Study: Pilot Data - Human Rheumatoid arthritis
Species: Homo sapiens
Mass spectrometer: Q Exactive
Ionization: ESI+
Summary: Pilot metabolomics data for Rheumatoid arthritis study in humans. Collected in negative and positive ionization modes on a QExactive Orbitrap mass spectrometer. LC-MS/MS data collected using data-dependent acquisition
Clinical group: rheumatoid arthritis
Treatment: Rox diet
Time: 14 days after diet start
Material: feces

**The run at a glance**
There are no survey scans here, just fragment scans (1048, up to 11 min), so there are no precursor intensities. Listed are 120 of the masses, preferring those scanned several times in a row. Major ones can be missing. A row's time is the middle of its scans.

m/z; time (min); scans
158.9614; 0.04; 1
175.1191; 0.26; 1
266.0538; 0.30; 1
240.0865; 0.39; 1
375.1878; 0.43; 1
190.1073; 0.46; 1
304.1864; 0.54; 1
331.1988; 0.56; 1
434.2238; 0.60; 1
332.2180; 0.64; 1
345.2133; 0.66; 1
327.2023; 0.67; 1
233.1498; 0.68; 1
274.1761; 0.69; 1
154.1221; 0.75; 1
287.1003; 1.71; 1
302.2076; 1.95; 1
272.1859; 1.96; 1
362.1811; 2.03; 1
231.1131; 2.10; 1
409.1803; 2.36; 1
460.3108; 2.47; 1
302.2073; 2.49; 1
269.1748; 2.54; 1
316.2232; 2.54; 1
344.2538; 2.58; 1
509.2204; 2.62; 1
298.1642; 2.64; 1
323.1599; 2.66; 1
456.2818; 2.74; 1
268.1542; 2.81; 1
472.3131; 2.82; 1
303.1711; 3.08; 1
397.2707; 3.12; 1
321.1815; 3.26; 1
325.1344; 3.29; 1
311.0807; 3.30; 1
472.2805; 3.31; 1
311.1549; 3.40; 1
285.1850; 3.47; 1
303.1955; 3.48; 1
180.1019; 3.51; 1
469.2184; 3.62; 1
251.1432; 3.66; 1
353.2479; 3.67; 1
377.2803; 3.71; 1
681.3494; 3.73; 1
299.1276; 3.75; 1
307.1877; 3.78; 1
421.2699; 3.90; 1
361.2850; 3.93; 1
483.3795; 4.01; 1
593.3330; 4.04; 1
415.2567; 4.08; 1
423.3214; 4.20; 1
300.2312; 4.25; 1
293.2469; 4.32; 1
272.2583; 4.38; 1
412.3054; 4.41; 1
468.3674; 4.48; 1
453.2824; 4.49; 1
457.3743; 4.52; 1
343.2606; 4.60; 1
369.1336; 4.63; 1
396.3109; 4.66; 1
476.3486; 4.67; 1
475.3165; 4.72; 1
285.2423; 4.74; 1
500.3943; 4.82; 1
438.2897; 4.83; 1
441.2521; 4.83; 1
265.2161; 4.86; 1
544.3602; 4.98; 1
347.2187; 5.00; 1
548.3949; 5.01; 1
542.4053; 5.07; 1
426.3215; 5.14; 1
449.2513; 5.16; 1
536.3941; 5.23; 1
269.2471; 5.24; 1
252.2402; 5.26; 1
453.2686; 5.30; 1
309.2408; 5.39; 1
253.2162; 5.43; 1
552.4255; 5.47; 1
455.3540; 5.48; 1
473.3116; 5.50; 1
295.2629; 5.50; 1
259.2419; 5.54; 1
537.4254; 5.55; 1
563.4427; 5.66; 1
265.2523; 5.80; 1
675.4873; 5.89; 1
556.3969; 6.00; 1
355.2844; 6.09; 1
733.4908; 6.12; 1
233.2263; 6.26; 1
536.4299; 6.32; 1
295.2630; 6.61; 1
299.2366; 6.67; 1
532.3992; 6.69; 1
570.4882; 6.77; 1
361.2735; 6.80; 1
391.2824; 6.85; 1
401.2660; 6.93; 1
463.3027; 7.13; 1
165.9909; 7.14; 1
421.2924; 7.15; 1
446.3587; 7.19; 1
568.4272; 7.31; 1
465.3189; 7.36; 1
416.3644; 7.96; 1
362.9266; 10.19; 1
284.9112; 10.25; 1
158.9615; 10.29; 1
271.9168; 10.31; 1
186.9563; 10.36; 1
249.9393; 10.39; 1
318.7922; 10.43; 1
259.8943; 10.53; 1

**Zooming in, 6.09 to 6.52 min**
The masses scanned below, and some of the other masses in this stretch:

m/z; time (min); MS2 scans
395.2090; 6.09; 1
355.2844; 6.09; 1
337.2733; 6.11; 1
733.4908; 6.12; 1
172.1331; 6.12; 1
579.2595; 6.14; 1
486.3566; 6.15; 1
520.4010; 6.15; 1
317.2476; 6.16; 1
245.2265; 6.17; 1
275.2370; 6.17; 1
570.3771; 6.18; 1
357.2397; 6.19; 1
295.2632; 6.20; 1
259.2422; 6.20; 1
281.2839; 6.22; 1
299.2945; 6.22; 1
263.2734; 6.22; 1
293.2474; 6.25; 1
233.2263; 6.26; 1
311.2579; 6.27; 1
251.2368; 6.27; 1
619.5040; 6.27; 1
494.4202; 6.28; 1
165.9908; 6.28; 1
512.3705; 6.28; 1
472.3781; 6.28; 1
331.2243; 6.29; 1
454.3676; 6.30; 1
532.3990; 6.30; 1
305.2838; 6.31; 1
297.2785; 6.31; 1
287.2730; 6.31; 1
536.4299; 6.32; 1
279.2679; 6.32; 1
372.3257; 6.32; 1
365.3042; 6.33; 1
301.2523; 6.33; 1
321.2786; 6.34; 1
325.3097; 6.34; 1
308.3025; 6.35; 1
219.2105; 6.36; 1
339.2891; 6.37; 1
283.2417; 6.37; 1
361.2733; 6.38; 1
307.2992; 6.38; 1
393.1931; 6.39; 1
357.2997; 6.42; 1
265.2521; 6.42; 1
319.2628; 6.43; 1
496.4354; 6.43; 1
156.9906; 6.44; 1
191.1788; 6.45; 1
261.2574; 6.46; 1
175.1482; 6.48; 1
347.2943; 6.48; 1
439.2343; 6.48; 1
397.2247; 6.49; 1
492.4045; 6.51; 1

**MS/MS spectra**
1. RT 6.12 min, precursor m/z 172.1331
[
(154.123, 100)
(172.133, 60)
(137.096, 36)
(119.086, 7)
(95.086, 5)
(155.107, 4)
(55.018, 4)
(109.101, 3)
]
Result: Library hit: gabapentin; C9H17NO2; [M+H]+; NCC1(CC(=O)O)CCCCC1.
Assigned peaks: 55.018 = C3H3O+; 95.086 = C7H11+ (loss of C2H7NO2); 109.101 = C8H13+ (loss of CH5NO2); 119.086 = C9H11+ (loss of 2 H2O + NH3); 137.096 = C9H13O+ (loss of H2O + NH3); 154.123 = C9H16NO+ (loss of H2O); 155.107 = C9H15O2+ (loss of NH3); 172.133 = C9H18NO2+ (precursor)

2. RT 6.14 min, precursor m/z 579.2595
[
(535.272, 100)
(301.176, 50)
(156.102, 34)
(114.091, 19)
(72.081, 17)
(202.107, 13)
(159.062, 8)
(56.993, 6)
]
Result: Candidate ion formulas, none certain: C21H43N2O16+, score 0.54; C34H35N4O5+, score 0.09. If C21H43N2O16+: assigned product ions: 535.272 C20H43N2O14+, 301.176 C14H25N2O5+, 202.107 C9H16NO4+, 156.102 C8H14NO2+, 114.091 C6H12NO+, 72.081 C4H10N+.

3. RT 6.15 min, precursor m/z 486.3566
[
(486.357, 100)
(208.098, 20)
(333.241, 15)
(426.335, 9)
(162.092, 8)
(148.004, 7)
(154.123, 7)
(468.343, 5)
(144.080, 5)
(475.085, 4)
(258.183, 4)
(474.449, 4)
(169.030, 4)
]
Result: Losses from the precursor: C2H4O2 to 426.335. By mass alone: 154.123 C9H16NO+, 144.080 C10H10N+.

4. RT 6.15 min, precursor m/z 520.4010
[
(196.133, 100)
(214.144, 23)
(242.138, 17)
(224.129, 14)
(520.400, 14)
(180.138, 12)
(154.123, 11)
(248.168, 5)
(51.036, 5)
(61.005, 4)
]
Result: By mass alone: 154.123 C9H16NO+. Candidate ion formulas, none certain: C31H54NO5+, score 0.30.

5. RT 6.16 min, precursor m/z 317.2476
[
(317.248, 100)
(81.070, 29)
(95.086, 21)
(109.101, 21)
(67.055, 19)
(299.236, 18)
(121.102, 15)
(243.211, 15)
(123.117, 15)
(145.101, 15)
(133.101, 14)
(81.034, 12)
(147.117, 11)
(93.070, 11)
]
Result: Ion formula C21H33O2+; adduct and structure open. Confidence 1.00.
Assigned peaks: 67.055 = C5H7+; 81.034 = C5H5O+; 81.070 = C6H9+; 93.070 = C7H9+; 95.086 = C7H11+; 109.101 = C8H13+; 121.102 = C9H13+; 123.117 = C9H15+; 133.101 = C10H13+; 145.101 = C11H13+; 147.117 = C11H15+; 243.211 = C18H27+ (loss of C3H6O2); 299.236 = C21H31O+ (loss of H2O); 317.248 = C21H33O2+ (precursor)
Structure candidates for C21H32O2 [M+H]+, most likely first: 0.03 5beta-pregnan-3,20-dione, CC(=O)C1CCC2C3CCC4CC(=O)CCC4(C)C3CCC12C; 0.03 pregn-20-yne-3,17-diol, (3alpha,5beta,17alpha)-, C#CC1(O)CCC2C3CCC4CC(O)CCC4(C)C3CCC21C; 0.94 something else

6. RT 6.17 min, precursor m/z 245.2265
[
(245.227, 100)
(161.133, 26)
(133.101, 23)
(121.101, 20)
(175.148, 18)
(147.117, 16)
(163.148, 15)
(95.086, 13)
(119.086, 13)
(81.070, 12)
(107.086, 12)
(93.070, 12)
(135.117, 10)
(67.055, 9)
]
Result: Ion formula C18H29+; adduct and structure open. Confidence 1.00.
Assigned peaks: 67.055 = C5H7+; 81.070 = C6H9+; 93.070 = C7H9+; 95.086 = C7H11+; 107.086 = C8H11+; 119.086 = C9H11+; 121.101 = C9H13+; 133.101 = C10H13+; 135.117 = C10H15+; 147.117 = C11H15+ (loss of C7H14); 161.133 = C12H17+ (loss of C6H12); 163.148 = C12H19+ (loss of C6H10); 175.148 = C13H19+ (loss of C5H10); 245.227 = C18H29+ (precursor)

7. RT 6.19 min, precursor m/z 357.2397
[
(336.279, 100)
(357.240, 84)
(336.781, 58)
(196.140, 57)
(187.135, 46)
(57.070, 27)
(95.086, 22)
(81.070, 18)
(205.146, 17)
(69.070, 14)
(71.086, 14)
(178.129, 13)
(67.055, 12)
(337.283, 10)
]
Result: By mass alone: 95.086 C7H11+, 81.070 C6H9+, 71.086 C5H11+, 69.070 C5H9+, 67.055 C5H7+, 57.070 C4H9+.

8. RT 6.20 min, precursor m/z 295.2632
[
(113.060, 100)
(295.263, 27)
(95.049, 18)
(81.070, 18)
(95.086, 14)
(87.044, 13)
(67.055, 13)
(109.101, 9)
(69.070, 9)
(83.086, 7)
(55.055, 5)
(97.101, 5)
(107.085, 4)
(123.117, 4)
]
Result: Ion formula C19H35O2+; adduct and structure open. Confidence 1.00.
Assigned peaks: 55.055 = C4H7+; 67.055 = C5H7+; 69.070 = C5H9+; 81.070 = C6H9+; 83.086 = C6H11+; 87.044 = C4H7O2+; 95.049 = C6H7O+; 95.086 = C7H11+; 97.101 = C7H13+; 107.085 = C8H11+; 109.101 = C8H13+; 113.060 = C6H9O2+; 295.263 = C19H35O2+ (precursor)

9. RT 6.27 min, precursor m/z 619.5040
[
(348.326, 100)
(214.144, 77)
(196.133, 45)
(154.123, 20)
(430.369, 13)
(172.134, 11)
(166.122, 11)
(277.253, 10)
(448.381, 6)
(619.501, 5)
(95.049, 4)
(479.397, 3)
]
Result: Candidate ion formulas, none certain: C37H67N2O5+, score 0.83. If C37H67N2O5+: fragment formulas: 430.369 C28H48NO2+, 348.326 C23H42NO+, 277.253 C19H33O+, 214.144 C11H20NO3+, 196.133 C11H18NO2+, 172.134 C9H18NO2+, 166.122 C10H16NO+, 154.123 C9H16NO+, 95.049 C6H7O+.

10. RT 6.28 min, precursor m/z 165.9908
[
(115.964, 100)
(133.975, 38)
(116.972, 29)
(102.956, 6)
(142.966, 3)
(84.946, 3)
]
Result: Likely inorganic or metal-containing ion. Confidence 0.80.

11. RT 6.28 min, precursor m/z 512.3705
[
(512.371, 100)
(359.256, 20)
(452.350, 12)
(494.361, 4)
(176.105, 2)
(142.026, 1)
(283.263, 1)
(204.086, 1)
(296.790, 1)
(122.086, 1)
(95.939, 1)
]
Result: Losses from the precursor: H2O to 494.361, C2H4O2 to 452.350. Candidate ion formulas, none certain: C30H51NNaO4+, score 0.21.

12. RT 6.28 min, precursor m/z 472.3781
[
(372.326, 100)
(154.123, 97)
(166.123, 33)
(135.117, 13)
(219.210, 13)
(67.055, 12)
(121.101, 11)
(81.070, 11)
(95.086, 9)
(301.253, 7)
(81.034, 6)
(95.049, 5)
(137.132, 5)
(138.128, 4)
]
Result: Ion formula C30H50NO3+; adduct and structure open. Confidence 0.96. Class: Prenol lipids.
Assigned peaks: 67.055 = C5H7+; 81.034 = C5H5O+; 81.070 = C6H9+; 95.049 = C6H7O+; 95.086 = C7H11+; 121.101 = C9H13+; 135.117 = C10H15+; 137.132 = C10H17+; 138.128 = C9H16N+; 154.123 = C9H16NO+; 166.123 = C10H16NO+; 219.210 = C16H27+; 301.253 = C21H33O+; 372.326 = C25H42NO+

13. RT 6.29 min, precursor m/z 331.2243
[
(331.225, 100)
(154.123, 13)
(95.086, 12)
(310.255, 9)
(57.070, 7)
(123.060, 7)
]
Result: Ion formula probably C19H32NaO3+. This ion alone may not settle the call.

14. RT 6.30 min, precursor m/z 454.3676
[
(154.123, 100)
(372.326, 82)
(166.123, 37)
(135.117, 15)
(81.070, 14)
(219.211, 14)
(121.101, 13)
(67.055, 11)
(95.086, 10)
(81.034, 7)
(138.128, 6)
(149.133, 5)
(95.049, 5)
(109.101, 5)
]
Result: Ion formula C30H48NO2+; adduct and structure open. Confidence 0.99.
Assigned peaks: 67.055 = C5H7+; 81.034 = C5H5O+; 81.070 = C6H9+; 95.049 = C6H7O+; 95.086 = C7H11+; 109.101 = C8H13+; 121.101 = C9H13+; 135.117 = C10H15+; 138.128 = C9H16N+; 149.133 = C11H17+; 154.123 = C9H16NO+; 166.123 = C10H16NO+; 219.211 = C16H27+; 372.326 = C25H42NO+ (loss of C5H6O)

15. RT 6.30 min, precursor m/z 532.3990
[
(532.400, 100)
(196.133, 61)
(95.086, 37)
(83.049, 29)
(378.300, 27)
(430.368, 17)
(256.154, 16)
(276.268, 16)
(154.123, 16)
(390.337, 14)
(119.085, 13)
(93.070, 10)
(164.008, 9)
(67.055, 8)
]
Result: Ion formula probably C32H54NO5+. Confidence 0.89.
Assigned peaks: 67.055 = C5H7+; 83.049 = C5H7O+; 93.070 = C7H9+; 95.086 = C7H11+; 119.085 = C9H11+; 154.123 = C9H16NO+; 196.133 = C11H18NO2+; 256.154 = C13H22NO4+; 276.268 = C19H34N+; 378.300 = C23H40NO3+; 390.337 = C25H44NO2+; 430.368 = C28H48NO2+; 532.400 = C32H54NO5+ (precursor)

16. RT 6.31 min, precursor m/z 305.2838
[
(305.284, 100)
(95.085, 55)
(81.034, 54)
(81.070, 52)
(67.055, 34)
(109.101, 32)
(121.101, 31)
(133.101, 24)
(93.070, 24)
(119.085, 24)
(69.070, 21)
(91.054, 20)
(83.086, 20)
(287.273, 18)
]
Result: Ion formula C21H37O+; adduct and structure open. Confidence 1.00.
Assigned peaks: 67.055 = C5H7+; 69.070 = C5H9+; 81.034 = C5H5O+; 81.070 = C6H9+; 83.086 = C6H11+; 91.054 = C7H7+; 93.070 = C7H9+; 95.085 = C7H11+; 109.101 = C8H13+; 119.085 = C9H11+; 121.101 = C9H13+; 133.101 = C10H13+; 287.273 = C21H35+ (loss of H2O); 305.284 = C21H37O+ (precursor)

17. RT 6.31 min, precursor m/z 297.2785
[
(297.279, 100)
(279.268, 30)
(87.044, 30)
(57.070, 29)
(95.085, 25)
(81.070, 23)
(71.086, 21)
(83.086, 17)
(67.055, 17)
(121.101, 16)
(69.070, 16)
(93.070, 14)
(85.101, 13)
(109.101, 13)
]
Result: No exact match. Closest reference: FA 16:1 ([M+H]+ 255.2319), shifted by +42.0470 (+C3H6). Ion C19H37O2+, neutral C19H36O2. Likely change: C3H6 more (longer chain). The formula is firmer than the structure.
Assigned peaks: 57.070 = C4H9+; 67.055 = C5H7+; 69.070 = C5H9+; 71.086 = C5H11+; 81.070 = C6H9+; 83.086 = C6H11+; 85.101 = C6H13+; 93.070 = C7H9+; 95.085 = C7H11+; 109.101 = C8H13+; 121.101 = C9H13+; 279.268 = C19H35O+ (loss of H2O); 297.279 = C19H37O2+ (precursor)

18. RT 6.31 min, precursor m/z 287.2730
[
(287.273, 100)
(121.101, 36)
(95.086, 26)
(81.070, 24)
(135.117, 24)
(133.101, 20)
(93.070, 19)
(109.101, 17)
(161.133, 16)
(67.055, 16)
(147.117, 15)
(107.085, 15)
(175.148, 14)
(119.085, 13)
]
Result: Ion formula C21H35+; adduct and structure open. Confidence 0.99.
Assigned peaks: 67.055 = C5H7+; 81.070 = C6H9+; 93.070 = C7H9+; 95.086 = C7H11+; 107.085 = C8H11+; 109.101 = C8H13+; 119.085 = C9H11+; 121.101 = C9H13+; 133.101 = C10H13+; 135.117 = C10H15+; 147.117 = C11H15+; 161.133 = C12H17+; 175.148 = C13H19+; 287.273 = C21H35+ (precursor)

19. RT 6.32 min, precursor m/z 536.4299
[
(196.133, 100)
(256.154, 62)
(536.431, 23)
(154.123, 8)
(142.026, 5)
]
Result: Candidate ion formulas, none certain: C32H58NO5+, score 0.89. If C32H58NO5+: fragment formulas: 256.154 C13H22NO4+, 196.133 C11H18NO2+, 154.123 C9H16NO+.

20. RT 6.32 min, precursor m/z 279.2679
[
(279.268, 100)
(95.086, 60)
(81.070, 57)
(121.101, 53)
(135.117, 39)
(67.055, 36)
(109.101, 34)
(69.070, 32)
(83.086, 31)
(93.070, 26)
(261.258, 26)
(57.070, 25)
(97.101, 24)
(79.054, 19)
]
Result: Appears at about the same time as scan 17, and the two masses fit one molecule, C19H36O2, as [M+H]+ there and [M+H-H2O]+ here. So this ion is probably C19H35O+.
Assigned peaks: 57.070 = C4H9+; 67.055 = C5H7+; 69.070 = C5H9+; 79.054 = C6H7+; 81.070 = C6H9+; 83.086 = C6H11+; 93.070 = C7H9+; 95.086 = C7H11+; 97.101 = C7H13+; 109.101 = C8H13+; 121.101 = C9H13+; 135.117 = C10H15+; 261.258 = C19H33+ (loss of H2O); 279.268 = C19H35O+ (precursor)

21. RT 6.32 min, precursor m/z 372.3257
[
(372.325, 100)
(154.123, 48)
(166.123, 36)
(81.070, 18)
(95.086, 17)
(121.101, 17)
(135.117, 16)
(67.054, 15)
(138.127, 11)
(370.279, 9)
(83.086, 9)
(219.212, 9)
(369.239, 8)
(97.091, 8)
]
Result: Ion formula C25H42NO+; adduct and structure open. Confidence 0.99.
Assigned peaks: 67.054 = C5H7+; 81.070 = C6H9+; 83.086 = C6H11+; 95.086 = C7H11+; 121.101 = C9H13+; 135.117 = C10H15+; 138.127 = C9H16N+; 154.123 = C9H16NO+; 166.123 = C10H16NO+; 219.212 = C16H27+; 372.325 = C25H42NO+ (precursor)

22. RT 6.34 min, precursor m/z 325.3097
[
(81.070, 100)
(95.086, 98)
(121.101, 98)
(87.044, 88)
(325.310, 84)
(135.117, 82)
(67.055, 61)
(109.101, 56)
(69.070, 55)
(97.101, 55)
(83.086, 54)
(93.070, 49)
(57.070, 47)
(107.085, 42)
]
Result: A weak lead: FA 21:1, C21H40O2, [M+H]+. Confidence 0.68.
Assigned peaks: 57.070 = C4H9+; 67.055 = C5H7+; 69.070 = C5H9+; 81.070 = C6H9+; 83.086 = C6H11+; 87.044 = C4H7O2+; 93.070 = C7H9+; 95.086 = C7H11+; 97.101 = C7H13+; 107.085 = C8H11+; 109.101 = C8H13+; 121.101 = C9H13+; 135.117 = C10H15+; 325.310 = C21H41O2+ (precursor)

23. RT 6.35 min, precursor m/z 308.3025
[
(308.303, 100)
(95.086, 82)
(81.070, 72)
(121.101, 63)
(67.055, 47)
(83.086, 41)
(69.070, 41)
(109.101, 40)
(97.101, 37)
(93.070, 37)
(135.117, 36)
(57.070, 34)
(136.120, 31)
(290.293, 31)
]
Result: Ion formula probably C21H39O+. The selected precursor is its M+1 isotope peak. Confidence 0.87.

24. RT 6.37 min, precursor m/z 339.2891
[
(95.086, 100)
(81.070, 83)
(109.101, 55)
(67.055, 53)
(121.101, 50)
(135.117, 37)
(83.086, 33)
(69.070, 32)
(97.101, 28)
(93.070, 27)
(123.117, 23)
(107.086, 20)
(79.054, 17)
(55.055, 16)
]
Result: Ion formula C21H39O3+; adduct and structure open. Confidence 1.00. Class: Glycerolipids.
Assigned peaks: 55.055 = C4H7+; 67.055 = C5H7+; 69.070 = C5H9+; 79.054 = C6H7+; 81.070 = C6H9+; 83.086 = C6H11+; 93.070 = C7H9+; 95.086 = C7H11+; 97.101 = C7H13+; 107.086 = C8H11+; 109.101 = C8H13+; 121.101 = C9H13+; 123.117 = C9H15+; 135.117 = C10H15+

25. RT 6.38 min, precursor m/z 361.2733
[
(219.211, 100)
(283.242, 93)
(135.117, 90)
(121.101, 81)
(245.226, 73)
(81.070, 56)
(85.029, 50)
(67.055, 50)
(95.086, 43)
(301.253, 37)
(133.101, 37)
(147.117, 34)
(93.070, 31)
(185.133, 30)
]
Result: Ion formula C23H37O3+; adduct and structure open. Confidence 1.00.
Assigned peaks: 67.055 = C5H7+; 81.070 = C6H9+; 85.029 = C4H5O2+; 93.070 = C7H9+; 95.086 = C7H11+; 121.101 = C9H13+; 133.101 = C10H13+; 135.117 = C10H15+; 147.117 = C11H15+; 185.133 = C14H17+; 219.211 = C16H27+; 245.226 = C18H29+; 283.242 = C21H31+ (loss of C2H6O3); 301.253 = C21H33O+ (loss of C2H4O2)

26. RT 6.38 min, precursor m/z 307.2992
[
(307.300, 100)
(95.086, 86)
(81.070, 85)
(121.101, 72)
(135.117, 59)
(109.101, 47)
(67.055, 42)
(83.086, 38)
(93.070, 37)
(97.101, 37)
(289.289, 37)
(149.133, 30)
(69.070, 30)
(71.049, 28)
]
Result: Appears at about the same time as scan 22, and the two masses fit one molecule, C21H40O2, as [M+H]+ there and [M+H-H2O]+ here. That would make the ion C21H39O+.
Assigned peaks: 67.055 = C5H7+; 69.070 = C5H9+; 71.049 = C4H7O+; 81.070 = C6H9+; 83.086 = C6H11+; 93.070 = C7H9+; 95.086 = C7H11+; 97.101 = C7H13+; 109.101 = C8H13+; 121.101 = C9H13+; 135.117 = C10H15+; 149.133 = C11H17+; 289.289 = C21H37+ (loss of H2O); 307.300 = C21H39O+ (precursor)

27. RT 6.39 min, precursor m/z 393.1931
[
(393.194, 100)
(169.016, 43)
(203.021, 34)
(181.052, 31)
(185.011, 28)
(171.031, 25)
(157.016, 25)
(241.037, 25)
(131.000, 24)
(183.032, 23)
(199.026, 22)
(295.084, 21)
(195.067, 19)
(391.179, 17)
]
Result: Likely metal adduct ion. Confidence 0.63.

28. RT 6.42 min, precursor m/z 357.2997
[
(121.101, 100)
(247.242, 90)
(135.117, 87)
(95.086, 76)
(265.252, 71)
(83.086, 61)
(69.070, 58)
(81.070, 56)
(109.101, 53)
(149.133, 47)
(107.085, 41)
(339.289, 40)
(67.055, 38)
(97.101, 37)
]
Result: A weak lead: MG 18:1, C21H40O4, [M+H]+. Confidence 0.51.
Assigned peaks: 67.055 = C5H7+; 69.070 = C5H9+; 81.070 = C6H9+; 83.086 = C6H11+; 95.086 = C7H11+; 97.101 = C7H13+; 107.085 = C8H11+; 109.101 = C8H13+; 121.101 = C9H13+; 135.117 = C10H15+; 149.133 = C11H17+; 247.242 = C18H31+; 265.252 = C18H33O+ (loss of C3H8O3); 339.289 = C21H39O3+ (loss of H2O)

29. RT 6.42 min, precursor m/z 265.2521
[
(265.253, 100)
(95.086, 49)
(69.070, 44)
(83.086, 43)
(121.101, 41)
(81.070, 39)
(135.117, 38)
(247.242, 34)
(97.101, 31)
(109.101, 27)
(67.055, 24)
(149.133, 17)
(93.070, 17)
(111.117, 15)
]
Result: Ion formula C18H33O+; adduct and structure open. Confidence 1.00.
Assigned peaks: 67.055 = C5H7+; 69.070 = C5H9+; 81.070 = C6H9+; 83.086 = C6H11+; 93.070 = C7H9+; 95.086 = C7H11+; 97.101 = C7H13+; 109.101 = C8H13+; 111.117 = C8H15+; 121.101 = C9H13+; 135.117 = C10H15+; 149.133 = C11H17+; 247.242 = C18H31+ (loss of H2O); 265.253 = C18H33O+ (precursor)

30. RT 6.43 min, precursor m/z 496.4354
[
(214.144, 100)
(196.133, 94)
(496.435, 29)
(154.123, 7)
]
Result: Candidate ion formulas, none certain: C30H58NO4+, score 0.89. The first would be C30H57NO4 as [M+H]+. If C30H58NO4+: fragments: 214.144 C11H20NO3+, 196.133 C11H18NO2+, 154.123 C9H16NO+.

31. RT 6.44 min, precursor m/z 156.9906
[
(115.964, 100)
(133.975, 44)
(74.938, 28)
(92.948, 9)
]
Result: Likely inorganic or metal-containing ion. Confidence 0.80.

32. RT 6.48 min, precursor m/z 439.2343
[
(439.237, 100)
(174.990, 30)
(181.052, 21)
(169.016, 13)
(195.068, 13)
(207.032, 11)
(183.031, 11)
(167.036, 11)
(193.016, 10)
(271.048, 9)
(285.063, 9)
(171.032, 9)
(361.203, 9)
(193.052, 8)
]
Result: Not annotated.

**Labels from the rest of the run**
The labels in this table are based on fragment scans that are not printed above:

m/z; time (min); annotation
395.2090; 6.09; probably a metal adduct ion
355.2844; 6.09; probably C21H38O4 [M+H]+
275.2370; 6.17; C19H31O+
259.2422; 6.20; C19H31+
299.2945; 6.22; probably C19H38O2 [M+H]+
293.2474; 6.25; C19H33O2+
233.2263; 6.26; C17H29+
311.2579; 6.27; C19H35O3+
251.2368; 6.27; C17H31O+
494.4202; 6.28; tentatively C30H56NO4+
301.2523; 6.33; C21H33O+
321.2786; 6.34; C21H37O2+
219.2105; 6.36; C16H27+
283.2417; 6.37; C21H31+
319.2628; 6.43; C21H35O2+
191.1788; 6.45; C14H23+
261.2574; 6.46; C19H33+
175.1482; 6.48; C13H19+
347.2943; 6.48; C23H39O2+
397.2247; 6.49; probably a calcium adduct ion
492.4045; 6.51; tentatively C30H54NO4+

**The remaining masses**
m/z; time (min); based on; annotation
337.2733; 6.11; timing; probably [M+H-H2O]+ of the molecule that gives 355.2844 (C21H38O4)
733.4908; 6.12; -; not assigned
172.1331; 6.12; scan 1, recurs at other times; putatively gabapentin, C9H17NO2 [M+H]+ (perhaps background, or a peak's tail)
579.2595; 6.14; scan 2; not assigned
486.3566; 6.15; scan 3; not assigned
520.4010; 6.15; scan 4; not assigned
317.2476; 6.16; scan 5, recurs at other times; C21H33O2+ (perhaps background, or a peak's tail)
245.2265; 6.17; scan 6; C18H29+
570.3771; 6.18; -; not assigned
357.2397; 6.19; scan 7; not assigned
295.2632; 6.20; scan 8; C19H35O2+
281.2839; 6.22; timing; probably [M+H-H2O]+ of the molecule that gives 299.2945 (C19H38O2)
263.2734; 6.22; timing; probably [M+H-2H2O]+ of the molecule that gives 299.2945 (C19H38O2)
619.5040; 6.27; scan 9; not assigned
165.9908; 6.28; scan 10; probably an inorganic or metal-containing ion
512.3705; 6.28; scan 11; not assigned
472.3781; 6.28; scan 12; C30H50NO3+
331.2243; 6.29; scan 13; tentatively C19H32NaO3+
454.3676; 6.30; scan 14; C30H48NO2+
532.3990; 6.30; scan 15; tentatively C32H54NO5+
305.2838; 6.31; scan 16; C21H37O+
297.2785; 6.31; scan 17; probably C19H36O2 [M+H]+
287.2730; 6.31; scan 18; C21H35+
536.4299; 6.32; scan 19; not assigned
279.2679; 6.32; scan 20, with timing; probably [M+H-H2O]+ of the molecule that gives 297.2785 (C19H36O2)
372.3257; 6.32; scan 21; C25H42NO+
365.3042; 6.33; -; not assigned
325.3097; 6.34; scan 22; tentatively FA 21:1, C21H40O2 [M+H]+
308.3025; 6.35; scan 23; perhaps an isotope peak of C21H39O+
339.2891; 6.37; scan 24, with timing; probably [M+H-H2O]+ of the molecule that gives 357.2997 (tentatively MG 18:1)
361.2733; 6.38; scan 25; C23H37O3+
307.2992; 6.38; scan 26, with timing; probably [M+H-H2O]+ of the molecule that gives 325.3097 (tentatively FA 21:1)
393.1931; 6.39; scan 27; probably a metal adduct ion
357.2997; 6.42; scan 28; tentatively MG 18:1, C21H40O4 [M+H]+
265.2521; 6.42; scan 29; C18H33O+
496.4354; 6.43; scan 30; not assigned
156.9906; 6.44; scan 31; probably an inorganic or metal-containing ion
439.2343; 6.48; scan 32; not assigned

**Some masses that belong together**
- At 6.09 min, 2 masses probably come from one molecule, C21H38O4: 355.2844 [M+H]+ and 337.2733 [M+H-H2O]+.
- At 6.22 min, 3 masses probably come from one molecule, C19H38O2: 299.2945 [M+H]+, 281.2839 [M+H-H2O]+ and 263.2734 [M+H-2H2O]+.
- At 6.31 min, 2 masses probably come from one molecule, C19H36O2: 297.2785 [M+H]+ and 279.2679 [M+H-H2O]+.
- At 6.34 min, 2 masses probably come from one molecule, tentatively FA 21:1 (C21H40O2): 325.3097 [M+H]+ and 307.2992 [M+H-H2O]+.
- At 6.42 min, 2 masses probably come from one molecule, tentatively MG 18:1 (C21H40O4): 357.2997 [M+H]+ and 339.2891 [M+H-H2O]+.